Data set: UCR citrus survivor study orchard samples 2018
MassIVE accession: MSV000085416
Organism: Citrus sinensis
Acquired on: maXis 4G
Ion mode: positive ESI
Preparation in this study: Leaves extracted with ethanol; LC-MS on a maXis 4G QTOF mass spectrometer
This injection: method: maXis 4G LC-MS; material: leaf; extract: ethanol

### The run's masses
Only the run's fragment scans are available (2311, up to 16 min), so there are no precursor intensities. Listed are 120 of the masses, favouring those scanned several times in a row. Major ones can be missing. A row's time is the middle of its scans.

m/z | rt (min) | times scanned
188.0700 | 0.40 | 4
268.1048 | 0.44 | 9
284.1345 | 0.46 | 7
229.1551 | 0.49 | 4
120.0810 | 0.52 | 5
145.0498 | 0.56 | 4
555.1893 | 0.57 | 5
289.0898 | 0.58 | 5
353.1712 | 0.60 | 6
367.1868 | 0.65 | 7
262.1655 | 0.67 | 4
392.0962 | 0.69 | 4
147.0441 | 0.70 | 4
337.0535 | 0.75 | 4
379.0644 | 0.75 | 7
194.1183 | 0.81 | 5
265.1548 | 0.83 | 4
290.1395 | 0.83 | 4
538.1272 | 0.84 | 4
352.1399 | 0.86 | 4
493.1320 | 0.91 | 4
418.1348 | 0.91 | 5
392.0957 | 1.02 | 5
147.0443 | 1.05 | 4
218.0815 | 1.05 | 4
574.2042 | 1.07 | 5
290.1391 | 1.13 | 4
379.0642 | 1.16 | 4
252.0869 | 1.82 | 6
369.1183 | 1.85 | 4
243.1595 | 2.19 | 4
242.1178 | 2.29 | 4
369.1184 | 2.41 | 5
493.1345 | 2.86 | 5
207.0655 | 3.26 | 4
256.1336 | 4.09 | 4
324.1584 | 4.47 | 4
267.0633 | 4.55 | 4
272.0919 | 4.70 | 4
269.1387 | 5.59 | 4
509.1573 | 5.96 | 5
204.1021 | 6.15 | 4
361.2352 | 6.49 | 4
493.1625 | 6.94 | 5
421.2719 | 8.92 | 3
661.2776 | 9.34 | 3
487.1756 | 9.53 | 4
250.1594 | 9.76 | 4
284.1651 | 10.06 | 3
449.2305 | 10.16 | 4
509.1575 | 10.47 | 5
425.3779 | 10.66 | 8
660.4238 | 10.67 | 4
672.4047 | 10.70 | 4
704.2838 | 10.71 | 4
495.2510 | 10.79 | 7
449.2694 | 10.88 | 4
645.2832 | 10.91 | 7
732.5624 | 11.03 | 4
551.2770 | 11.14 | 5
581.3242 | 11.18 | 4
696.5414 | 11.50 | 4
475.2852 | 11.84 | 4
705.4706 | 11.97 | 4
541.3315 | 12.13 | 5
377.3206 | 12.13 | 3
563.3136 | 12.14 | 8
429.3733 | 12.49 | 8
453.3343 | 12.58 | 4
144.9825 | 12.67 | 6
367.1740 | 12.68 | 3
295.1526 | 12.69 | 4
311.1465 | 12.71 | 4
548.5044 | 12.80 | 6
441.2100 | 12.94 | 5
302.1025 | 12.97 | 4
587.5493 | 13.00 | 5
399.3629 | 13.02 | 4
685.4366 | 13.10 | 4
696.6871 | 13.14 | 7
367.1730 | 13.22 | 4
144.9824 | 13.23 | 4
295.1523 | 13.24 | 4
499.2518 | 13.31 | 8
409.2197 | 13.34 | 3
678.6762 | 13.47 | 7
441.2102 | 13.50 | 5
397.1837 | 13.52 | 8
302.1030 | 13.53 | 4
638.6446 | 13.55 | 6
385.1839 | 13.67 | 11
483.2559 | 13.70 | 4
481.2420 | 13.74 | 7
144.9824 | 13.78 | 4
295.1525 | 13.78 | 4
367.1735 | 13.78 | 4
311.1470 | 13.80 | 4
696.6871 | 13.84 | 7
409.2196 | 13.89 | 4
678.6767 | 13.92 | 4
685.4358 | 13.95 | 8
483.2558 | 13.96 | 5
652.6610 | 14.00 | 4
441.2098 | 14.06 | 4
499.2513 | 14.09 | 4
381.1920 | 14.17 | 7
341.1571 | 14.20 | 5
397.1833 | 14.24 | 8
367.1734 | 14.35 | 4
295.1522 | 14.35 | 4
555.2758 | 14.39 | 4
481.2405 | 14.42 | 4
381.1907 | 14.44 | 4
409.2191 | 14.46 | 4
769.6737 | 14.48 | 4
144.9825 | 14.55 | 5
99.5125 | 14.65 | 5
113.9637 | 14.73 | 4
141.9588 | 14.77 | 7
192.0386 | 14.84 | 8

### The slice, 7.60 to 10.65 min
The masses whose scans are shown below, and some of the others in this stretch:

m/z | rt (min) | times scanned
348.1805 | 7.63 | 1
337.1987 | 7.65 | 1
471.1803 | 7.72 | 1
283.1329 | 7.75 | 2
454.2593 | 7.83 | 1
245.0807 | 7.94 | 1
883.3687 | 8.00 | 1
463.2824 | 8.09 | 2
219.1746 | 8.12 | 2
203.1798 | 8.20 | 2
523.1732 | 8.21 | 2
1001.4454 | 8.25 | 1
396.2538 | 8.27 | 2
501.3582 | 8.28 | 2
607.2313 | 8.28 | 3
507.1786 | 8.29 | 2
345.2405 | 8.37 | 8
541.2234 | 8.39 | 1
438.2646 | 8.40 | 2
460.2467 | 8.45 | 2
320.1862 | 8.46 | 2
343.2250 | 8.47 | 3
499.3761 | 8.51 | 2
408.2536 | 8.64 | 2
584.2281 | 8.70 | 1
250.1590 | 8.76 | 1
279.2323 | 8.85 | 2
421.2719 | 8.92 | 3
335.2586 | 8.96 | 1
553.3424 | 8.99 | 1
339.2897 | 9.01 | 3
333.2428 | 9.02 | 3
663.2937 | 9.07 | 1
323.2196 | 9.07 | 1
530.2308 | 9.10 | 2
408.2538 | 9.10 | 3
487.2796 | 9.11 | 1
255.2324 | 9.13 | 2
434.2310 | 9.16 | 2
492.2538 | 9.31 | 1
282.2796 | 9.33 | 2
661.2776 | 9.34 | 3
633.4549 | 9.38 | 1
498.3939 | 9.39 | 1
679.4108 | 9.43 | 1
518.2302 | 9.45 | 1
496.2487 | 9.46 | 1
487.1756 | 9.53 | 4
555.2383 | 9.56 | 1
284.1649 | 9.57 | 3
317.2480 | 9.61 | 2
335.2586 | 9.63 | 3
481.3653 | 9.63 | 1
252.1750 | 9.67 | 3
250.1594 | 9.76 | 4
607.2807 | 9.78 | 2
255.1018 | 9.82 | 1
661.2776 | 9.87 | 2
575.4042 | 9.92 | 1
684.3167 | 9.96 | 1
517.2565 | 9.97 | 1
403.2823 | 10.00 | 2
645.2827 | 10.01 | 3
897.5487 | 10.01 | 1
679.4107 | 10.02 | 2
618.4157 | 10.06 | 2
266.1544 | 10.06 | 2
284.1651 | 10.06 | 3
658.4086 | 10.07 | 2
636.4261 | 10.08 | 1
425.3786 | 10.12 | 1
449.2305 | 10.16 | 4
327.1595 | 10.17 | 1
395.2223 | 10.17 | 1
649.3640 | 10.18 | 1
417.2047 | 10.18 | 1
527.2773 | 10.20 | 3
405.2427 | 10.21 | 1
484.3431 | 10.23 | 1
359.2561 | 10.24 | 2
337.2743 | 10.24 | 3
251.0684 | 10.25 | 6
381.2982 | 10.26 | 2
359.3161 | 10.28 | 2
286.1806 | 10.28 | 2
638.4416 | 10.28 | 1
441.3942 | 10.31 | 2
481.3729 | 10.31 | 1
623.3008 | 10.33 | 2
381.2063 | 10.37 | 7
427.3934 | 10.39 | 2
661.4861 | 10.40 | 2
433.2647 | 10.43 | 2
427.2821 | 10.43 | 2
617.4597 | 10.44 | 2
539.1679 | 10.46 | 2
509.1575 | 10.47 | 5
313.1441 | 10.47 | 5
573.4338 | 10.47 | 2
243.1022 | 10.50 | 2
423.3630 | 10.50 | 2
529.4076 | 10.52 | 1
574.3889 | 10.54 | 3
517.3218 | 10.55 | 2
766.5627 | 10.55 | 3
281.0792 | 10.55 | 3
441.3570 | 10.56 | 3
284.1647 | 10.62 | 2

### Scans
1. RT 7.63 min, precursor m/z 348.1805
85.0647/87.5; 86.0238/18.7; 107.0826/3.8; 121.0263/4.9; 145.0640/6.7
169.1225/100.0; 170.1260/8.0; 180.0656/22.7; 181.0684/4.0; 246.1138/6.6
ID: C19H26NO5+; most likely C19H25NO5 as [M+H]+. No structure assigned.
Annotated peaks: 85.0647 C5H9O+; 86.0238 C3H4NO2+; 145.0640 C10H9O+; 169.1225 C10H17O2+; 180.0656 C9H10NO3+

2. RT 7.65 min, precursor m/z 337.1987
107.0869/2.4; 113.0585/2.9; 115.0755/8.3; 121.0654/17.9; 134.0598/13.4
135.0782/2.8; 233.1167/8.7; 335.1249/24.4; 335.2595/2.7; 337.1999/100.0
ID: By mass alone: 134.0598 C8H8NO+, 121.0654 C8H9O+, 115.0755 C6H11O2+. No formula scored well. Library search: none.

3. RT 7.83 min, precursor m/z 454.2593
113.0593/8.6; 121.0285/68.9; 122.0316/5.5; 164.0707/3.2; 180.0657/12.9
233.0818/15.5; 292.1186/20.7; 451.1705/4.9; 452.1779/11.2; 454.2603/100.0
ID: Ion formula probably C27H36NO5+.
Annotated peaks: 113.0593 C6H9O2+; 121.0285 C7H5O2+; 164.0707 C9H10NO2+; 180.0657 C9H10NO3+; 233.0818 C13H13O4+; 292.1186 C15H18NO5+; 454.2603 C27H36NO5+ (precursor)

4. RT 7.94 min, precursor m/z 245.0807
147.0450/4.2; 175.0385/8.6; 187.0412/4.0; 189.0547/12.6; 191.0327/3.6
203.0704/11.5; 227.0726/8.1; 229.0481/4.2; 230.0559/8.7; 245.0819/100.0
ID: The ion is C14H13O4+.
Chance of each structure for C14H12O4 [M+H]+: 0.09 Norbraylin, CC1(C)C=Cc2c(c(O)cc3ccc(=O)oc23)O1; 0.07 3'-Hydroxyxanthyletin, CC1(C)Oc2cc3oc(=O)ccc3cc2C=C1O; 0.06 Cedrecoumarin A, CC1(C)C=Cc2c(c(O)cc3oc(=O)ccc23)O1; 0.78 something else
Annotated peaks: 147.0450 C9H7O2+ (C5H6O2 lost); 175.0385 C10H7O3+ (C4H6O lost); 189.0547 C11H9O3+ (C3H4O lost); 203.0704 C12H11O3+ (C2H2O lost); 245.0819 C14H13O4+ (precursor)

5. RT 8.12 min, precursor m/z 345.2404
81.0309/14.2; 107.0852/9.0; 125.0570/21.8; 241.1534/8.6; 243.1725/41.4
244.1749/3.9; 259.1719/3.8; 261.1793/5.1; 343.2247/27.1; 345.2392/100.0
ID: The ion is C20H34NaO3+.
Chance of each structure for C20H34O3 [M+Na]+: 0.06 CC(C)CC(=O)OC1CC(C)(C)C2CCC3(C)CC12CCC3O; 0.06 CC(C)CC(=O)OC1CC2(C)OC(C)(C)C1CC1C(C)CCC12; 0.04 CC1=CCC2(C)CCC(O)(C(C)C)C2C(OC(=O)CC(C)C)C1; 0.84 something else
Annotated peaks: 81.0309 C3H6NaO+; 107.0852 C8H11+; 125.0570 C5H10NaO2+; 243.1725 C15H24NaO+; 345.2392 C20H34NaO3+ (precursor)

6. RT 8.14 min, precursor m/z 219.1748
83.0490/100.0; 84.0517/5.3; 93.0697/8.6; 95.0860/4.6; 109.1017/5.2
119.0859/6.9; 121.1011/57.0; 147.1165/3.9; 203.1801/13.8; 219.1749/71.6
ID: The ion is C15H23O+. Class: Prenol lipids.
Annotated peaks: 83.0490 C5H7O+; 93.0697 C7H9+; 95.0860 C7H11+; 109.1017 C8H13+; 119.0859 C9H11+; 121.1011 C9H13+ (C6H10O lost); 219.1749 C15H23O+ (precursor)

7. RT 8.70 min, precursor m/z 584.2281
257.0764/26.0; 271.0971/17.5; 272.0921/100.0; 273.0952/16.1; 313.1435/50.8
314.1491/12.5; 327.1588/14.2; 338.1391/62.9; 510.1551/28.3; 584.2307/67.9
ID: Ion formula probably C34H34NO8+.
Annotated peaks: 271.0971 C16H15O4+; 272.0921 C15H14NO4+; 313.1435 C19H21O4+; 327.1588 C20H23O4+; 338.1391 C20H20NO4+; 510.1551 C30H24NO7+ (C4H10O lost); 584.2307 C34H34NO8+ (precursor)

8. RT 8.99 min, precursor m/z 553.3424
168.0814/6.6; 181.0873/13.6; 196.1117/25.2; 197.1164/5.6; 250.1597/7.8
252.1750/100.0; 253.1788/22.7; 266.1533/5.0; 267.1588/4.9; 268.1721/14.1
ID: By mass alone: 168.0814 C12H10N+. Formula candidates: C28H49N4O5S+ 0.23. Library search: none.

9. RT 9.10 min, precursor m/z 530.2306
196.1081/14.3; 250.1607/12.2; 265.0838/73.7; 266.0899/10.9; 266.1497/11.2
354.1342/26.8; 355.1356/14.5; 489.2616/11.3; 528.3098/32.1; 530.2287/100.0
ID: No formula scored well. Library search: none.

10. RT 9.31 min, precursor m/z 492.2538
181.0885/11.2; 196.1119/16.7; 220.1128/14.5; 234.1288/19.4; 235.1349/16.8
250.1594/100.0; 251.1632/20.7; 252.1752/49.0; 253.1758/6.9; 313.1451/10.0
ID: Formula candidates: C25H38N3O5S+ 0.08. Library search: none.

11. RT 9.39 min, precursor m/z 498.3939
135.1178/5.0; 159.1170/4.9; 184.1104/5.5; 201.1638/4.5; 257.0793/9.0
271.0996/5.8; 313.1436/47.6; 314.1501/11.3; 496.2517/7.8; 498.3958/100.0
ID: Ion formula probably C32H52NO3+. This scan alone may not settle the call.

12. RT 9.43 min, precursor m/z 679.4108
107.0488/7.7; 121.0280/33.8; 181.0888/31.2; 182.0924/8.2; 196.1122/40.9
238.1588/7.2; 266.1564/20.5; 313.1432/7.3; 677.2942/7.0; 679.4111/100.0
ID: By mass alone: 107.0488 C7H7O+. No formula scored well. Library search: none.

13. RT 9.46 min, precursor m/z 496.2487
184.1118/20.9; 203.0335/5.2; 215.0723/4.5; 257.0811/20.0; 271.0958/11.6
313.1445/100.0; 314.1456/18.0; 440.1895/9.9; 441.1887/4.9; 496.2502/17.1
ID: Ion formula probably C32H34NO4+.
Annotated peaks: 184.1118 C13H14N+; 203.0335 C11H7O4+; 257.0811 C15H13O4+; 271.0958 C16H15O4+; 313.1445 C19H21O4+; 496.2502 C32H34NO4+ (precursor)

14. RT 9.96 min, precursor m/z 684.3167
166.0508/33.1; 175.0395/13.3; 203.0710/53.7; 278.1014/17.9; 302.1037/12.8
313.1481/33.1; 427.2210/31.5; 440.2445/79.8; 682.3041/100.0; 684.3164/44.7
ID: No formula scored well. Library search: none.

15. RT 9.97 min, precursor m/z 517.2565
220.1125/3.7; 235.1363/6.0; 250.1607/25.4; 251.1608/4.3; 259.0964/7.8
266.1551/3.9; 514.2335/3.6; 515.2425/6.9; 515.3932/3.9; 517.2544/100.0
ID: Ion formula probably C30H38NaO6+. This ion alone may not settle the call.

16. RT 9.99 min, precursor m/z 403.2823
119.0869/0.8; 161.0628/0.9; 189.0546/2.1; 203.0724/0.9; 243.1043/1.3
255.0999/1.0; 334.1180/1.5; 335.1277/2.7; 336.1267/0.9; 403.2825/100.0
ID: Ion formula probably C23H40NaO4+. This ion alone may not settle the call.

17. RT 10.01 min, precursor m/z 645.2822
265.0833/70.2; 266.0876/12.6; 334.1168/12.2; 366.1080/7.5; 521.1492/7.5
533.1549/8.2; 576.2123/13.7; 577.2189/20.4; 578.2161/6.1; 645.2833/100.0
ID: Ion formula probably C39H42NaO7+.
Annotated peaks: 265.0833 C15H14NaO3+; 334.1168 C19H19NaO4+•; 366.1080 C19H19NaO6+•; 576.2123 C34H33NaO7+•; 577.2189 C34H34NaO7+ (C5H8 lost); 645.2833 C39H42NaO7+ (precursor)

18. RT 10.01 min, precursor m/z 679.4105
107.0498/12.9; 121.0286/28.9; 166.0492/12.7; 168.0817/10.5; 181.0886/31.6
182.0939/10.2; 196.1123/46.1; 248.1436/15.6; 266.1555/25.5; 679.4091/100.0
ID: By mass alone: 107.0498 C7H7O+. No formula scored well. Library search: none.

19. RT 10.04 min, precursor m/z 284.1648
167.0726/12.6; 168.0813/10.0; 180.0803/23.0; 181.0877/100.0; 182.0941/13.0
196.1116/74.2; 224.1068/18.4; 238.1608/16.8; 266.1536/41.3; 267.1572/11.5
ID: C18H22NO2+; most likely C18H21NO2 as [M+H]+. No structure assigned.
Annotated peaks: 167.0726 C12H9N+•; 168.0813 C12H10N+; 180.0803 C13H10N+; 196.1116 C14H14N+ (C4H8O2 lost); 224.1068 C15H14NO+ (C3H8O lost); 266.1536 C18H20NO+ (H2O lost)

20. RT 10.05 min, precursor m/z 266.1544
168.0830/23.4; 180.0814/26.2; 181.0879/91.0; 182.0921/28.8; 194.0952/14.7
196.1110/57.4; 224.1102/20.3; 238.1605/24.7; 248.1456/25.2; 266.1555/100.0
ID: Comes out with scan 19, and together they fit one molecule, C18H21NO2, as [M+H]+ there and [M+H-H2O]+ here. The ion is then C18H20NO+.

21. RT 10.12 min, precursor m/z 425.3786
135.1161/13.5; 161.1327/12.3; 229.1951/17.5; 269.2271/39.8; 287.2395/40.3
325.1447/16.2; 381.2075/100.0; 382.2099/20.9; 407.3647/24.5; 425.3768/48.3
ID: The ion is C30H49O+. This scan alone may not settle the call.

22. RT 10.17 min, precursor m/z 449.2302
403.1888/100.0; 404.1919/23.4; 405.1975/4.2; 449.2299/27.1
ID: C26H34NaO5+; most likely C26H34O5 as [M+Na]+. No structure assigned.
Annotated peaks: 403.1888 C24H28NaO4+ (C2H6O lost); 449.2299 C26H34NaO5+ (precursor)

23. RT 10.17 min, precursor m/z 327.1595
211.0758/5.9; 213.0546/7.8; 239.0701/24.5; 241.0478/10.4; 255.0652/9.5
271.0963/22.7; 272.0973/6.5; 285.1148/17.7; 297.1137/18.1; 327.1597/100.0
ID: C20H23O4+; most likely C20H22O4 as [M+H]+. No structure assigned.

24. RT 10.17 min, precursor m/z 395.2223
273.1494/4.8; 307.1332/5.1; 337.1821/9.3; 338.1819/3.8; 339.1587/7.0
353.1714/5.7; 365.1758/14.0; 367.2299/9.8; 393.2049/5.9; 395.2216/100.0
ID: Ion formula probably C25H31O4+.

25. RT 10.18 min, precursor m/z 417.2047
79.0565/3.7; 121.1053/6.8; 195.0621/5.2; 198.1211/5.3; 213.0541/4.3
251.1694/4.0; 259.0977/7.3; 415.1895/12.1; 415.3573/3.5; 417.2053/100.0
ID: Ion formula probably C25H30NaO4+. This ion alone may not settle the call.

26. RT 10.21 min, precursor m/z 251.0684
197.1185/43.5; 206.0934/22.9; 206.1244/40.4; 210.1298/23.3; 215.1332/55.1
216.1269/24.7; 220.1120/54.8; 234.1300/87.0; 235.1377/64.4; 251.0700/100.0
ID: No formula scored well. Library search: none.

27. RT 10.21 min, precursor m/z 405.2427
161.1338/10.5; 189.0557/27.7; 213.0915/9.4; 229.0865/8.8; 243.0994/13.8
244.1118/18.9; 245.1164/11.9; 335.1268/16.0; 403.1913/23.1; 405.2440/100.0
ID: No formula scored well. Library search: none.

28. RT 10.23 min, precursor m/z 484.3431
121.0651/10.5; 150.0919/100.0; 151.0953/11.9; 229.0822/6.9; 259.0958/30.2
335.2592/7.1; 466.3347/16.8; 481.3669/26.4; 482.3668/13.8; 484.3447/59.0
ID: Ion formula probably C30H46NO4+.
Annotated peaks: 121.0651 C8H9O+; 150.0919 C9H12NO+; 259.0958 C15H15O4+; 335.2592 C21H35O3+; 484.3447 C30H46NO4+ (precursor)

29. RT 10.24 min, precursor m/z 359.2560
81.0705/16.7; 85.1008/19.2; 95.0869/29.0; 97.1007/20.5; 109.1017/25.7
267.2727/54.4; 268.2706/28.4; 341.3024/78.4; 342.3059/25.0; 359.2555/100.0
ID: The ion is C21H36NaO3+. This ion alone may not settle the call.

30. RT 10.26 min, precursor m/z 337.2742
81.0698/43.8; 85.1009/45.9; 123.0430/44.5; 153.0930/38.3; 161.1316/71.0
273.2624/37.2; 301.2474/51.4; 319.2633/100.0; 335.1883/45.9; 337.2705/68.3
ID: Neutral losses: H2O to 319.2633. By mass alone: 85.1009 C6H13+, 81.0698 C6H9+. No formula scored well. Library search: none.

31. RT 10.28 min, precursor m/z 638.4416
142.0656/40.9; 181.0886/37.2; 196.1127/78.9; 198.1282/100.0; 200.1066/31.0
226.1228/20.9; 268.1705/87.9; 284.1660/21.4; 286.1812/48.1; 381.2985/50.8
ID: By mass alone: 142.0656 C10H8N+. No formula scored well. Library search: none.

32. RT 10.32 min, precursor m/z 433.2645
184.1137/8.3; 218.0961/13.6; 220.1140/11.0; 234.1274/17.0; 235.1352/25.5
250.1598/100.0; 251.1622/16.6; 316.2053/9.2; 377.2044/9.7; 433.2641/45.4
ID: Ion formula probably C31H33N2+.
Chance of each structure for C31H32N2 [M+H]+: 0.07 C=CC=Cc1c(C)n(CC(C)N(c2ccccc2)c2ccccc2C(=C)C)c2ccccc12; 0.03 CC1=NCC(C(c2ccc(C)cc2)C2(C)C=c3c(C)c(-c4ccccc4)c(C)nc3=CC2)=C1; 0.90 something else
Annotated peaks: 218.0961 C16H12N+; 234.1274 C17H16N+; 235.1352 C17H17N+•; 250.1598 C18H20N+; 316.2053 C23H26N+; 433.2641 C31H33N2+ (precursor)

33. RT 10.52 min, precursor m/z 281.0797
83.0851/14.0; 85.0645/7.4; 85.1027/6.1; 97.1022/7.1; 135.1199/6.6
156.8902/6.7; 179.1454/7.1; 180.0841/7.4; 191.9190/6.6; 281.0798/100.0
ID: Ion formula probably C15H14NaO4+. This scan alone may not settle the call.

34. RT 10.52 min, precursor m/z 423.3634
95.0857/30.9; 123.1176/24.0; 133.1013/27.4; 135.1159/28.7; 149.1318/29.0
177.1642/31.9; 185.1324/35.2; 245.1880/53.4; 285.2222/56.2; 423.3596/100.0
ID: By mass alone: 133.1013 C10H13+, 95.0857 C7H11+. No formula scored well. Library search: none.

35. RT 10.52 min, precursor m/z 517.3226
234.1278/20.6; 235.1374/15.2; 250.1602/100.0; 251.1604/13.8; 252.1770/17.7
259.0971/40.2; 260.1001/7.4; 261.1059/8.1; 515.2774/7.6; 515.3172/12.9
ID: C36H41N2O+; most likely C36H40N2O as [M+H]+. No structure assigned. This scan alone may not settle the call.
Annotated peaks: 234.1278 C17H16N+; 250.1602 C18H20N+

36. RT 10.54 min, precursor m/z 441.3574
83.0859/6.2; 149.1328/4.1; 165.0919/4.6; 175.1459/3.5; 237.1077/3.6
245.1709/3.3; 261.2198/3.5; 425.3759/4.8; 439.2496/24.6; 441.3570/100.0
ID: By mass alone: 149.1328 C11H17+, 83.0859 C6H11+. No formula scored well. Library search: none.

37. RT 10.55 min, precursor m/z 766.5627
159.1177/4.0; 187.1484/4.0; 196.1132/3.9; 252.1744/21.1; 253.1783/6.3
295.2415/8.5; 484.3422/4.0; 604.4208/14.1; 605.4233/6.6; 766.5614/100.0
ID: Ion formula probably C47H76NO7+.
Annotated peaks: 159.1177 C12H15+; 187.1484 C14H19+; 196.1132 C14H14N+; 252.1744 C18H22N+; 295.2415 C22H31+; 484.3422 C30H46NO4+; 604.4208 C35H58NO7+; 766.5614 C47H76NO7+ (precursor)

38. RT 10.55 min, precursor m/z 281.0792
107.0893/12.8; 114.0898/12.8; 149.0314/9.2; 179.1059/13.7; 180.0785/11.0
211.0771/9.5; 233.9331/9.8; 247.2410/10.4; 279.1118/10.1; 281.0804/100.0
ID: Ion formula probably C15H14NaO4+. This scan alone may not settle the call.

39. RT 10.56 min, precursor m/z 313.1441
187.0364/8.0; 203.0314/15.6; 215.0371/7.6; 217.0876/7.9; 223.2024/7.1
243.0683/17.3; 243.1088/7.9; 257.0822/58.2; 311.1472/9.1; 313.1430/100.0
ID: Ion formula probably C19H21O4+.

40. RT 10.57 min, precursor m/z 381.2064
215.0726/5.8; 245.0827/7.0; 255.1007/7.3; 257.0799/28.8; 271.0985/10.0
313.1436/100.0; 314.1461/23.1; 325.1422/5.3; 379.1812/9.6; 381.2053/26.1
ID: Ion formula probably C24H29O4+. This scan alone may not settle the call.
Chance of each structure for C24H28O4 [M+H]+: 0.15 Ponfolin, C=CC(C)(C)Oc1c2c(c(C(C)(C)C=C)c3oc(=O)ccc13)OC(C)(C)C=C2; 0.06 C=CC(C)(CCC=C(C)C)c1c2c(c(O)c3ccc(=O)oc13)C=CC(C)(C)O2; 0.05 Kinocoumarin, C=CC(C)(C)C1=Cc2c(c(C(C)(C)C=C)c3oc(=O)ccc3c2O)OC1(C)C; 0.74 something else
Annotated peaks: 313.1436 C19H21O4+ (C5H8 lost); 381.2053 C24H29O4+ (precursor)

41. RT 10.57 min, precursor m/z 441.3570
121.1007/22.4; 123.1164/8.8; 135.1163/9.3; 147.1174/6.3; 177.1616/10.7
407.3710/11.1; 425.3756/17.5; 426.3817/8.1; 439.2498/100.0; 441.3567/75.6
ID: Ion formula probably C24H50NaO5+. This ion alone may not settle the call.

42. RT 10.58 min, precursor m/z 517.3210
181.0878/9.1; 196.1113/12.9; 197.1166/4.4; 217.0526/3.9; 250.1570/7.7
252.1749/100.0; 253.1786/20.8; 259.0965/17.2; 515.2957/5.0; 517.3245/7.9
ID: Ion formula probably C36H41N2O+. This scan alone may not settle the call.
Annotated peaks: 196.1113 C14H14N+; 252.1749 C18H22N+; 517.3245 C36H41N2O+ (precursor)

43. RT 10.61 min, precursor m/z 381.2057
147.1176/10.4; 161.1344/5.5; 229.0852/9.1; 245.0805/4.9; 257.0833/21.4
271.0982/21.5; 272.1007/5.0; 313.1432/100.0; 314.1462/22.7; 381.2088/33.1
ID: Ion formula probably C24H29O4+. This scan alone may not settle the call.
Annotated peaks: 147.1176 C11H15+; 229.0852 C14H13O3+; 245.0805 C14H13O4+; 313.1432 C19H21O4+ (C5H8 lost); 381.2088 C24H29O4+ (precursor)

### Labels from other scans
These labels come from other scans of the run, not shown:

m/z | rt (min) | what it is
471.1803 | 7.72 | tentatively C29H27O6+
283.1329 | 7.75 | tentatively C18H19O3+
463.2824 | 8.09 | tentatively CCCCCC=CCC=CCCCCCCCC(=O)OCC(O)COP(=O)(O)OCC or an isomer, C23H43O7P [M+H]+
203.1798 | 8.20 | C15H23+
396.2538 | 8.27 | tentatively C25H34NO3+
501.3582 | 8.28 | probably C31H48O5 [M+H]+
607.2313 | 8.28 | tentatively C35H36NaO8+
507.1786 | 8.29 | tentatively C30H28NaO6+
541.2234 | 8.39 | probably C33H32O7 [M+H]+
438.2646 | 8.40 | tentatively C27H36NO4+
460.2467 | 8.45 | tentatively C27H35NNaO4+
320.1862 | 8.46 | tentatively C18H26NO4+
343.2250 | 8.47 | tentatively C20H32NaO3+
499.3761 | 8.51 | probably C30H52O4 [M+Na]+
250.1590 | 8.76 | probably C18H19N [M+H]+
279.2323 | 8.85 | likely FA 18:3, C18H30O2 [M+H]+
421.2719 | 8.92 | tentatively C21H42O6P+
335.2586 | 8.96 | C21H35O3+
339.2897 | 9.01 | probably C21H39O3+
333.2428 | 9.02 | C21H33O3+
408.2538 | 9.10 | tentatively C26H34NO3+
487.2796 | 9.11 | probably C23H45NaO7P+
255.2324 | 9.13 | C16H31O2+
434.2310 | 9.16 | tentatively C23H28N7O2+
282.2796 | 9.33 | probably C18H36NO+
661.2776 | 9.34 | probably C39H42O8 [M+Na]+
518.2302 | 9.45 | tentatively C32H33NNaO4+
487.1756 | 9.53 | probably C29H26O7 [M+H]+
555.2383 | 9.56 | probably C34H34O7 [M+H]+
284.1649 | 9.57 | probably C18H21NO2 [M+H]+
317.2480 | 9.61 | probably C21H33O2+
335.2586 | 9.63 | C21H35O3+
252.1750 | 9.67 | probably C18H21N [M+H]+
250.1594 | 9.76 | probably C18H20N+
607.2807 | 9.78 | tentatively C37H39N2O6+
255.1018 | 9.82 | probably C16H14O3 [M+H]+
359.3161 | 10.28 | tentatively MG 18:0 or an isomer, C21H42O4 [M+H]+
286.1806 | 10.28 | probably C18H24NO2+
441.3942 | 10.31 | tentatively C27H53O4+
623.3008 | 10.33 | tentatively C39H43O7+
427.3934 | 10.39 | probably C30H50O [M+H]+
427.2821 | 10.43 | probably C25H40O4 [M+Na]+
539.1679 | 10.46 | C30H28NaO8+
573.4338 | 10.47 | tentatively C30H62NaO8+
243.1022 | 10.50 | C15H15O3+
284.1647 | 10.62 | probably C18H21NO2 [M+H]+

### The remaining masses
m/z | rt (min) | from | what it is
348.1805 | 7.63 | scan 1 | probably C19H25NO5 [M+H]+
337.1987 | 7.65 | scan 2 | unlabelled
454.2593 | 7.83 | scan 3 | tentatively C27H36NO5+
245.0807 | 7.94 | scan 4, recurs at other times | C14H13O4+ (perhaps background, or a peak's tail)
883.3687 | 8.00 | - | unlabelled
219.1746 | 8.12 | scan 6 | C15H23O+
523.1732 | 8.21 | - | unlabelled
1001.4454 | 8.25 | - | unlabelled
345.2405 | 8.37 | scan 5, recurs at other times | C20H34NaO3+ (perhaps background, or a peak's tail)
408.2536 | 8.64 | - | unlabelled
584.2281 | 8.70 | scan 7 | tentatively C34H34NO8+
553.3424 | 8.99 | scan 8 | unlabelled
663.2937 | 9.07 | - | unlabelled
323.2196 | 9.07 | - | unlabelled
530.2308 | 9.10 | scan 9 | unlabelled
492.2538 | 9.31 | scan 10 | unlabelled
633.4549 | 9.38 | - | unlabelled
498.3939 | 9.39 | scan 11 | tentatively C32H52NO3+
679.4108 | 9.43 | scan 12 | unlabelled
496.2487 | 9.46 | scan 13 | tentatively C32H34NO4+
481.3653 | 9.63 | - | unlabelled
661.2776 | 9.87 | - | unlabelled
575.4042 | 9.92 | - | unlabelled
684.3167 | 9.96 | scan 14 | unlabelled
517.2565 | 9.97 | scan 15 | tentatively C30H38NaO6+
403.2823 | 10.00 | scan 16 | tentatively C23H40NaO4+
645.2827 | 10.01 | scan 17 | tentatively C39H42NaO7+
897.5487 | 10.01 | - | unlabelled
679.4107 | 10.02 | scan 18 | unlabelled
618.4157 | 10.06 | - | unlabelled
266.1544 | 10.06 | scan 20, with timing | probably [M+H-H2O]+ of the molecule that gives 284.1651 (C18H21NO2)
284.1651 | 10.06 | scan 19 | probably C18H21NO2 [M+H]+
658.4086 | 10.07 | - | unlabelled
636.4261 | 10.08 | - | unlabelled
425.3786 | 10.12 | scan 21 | probably C30H49O+
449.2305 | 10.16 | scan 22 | probably C26H34O5 [M+Na]+
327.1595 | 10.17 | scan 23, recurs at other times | probably C20H22O4 [M+H]+ (perhaps background, or a peak's tail)
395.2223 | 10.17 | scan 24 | tentatively C25H31O4+
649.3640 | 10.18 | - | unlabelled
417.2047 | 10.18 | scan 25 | tentatively C25H30NaO4+
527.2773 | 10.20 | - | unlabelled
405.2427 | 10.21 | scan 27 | unlabelled
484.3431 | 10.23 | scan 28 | tentatively C30H46NO4+
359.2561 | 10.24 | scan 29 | probably C21H36NaO3+
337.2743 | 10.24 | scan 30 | unlabelled
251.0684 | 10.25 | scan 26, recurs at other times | unlabelled (perhaps background, or a peak's tail)
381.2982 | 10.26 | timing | probably [M+Na]+ of the molecule that gives 359.3161 (tentatively MG 18:0 or an isomer)
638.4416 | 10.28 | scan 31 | unlabelled
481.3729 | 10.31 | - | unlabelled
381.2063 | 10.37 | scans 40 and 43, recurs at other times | tentatively C24H29O4+ (perhaps background, or a peak's tail)
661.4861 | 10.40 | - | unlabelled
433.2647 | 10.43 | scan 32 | tentatively C31H33N2+
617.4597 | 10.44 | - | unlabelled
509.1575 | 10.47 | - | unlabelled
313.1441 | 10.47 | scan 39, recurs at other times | tentatively C19H21O4+ (perhaps background, or a peak's tail)
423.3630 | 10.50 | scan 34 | unlabelled
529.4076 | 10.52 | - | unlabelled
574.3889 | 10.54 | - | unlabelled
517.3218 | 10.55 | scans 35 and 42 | probably C36H40N2O [M+H]+
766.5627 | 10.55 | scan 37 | tentatively C47H76NO7+
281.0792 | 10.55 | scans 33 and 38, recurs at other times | tentatively C15H14NaO4+ (perhaps background, or a peak's tail)
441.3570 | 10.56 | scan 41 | tentatively C24H50NaO5+

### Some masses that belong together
- At 10.06 min, 2 masses probably come from one molecule, C18H21NO2: 284.1651 [M+H]+ and 266.1544 [M+H-H2O]+.
- At 10.28 min, 2 masses probably come from one molecule, tentatively MG 18:0 or an isomer (C21H42O4): 359.3161 [M+H]+ and 381.2982 [M+Na]+.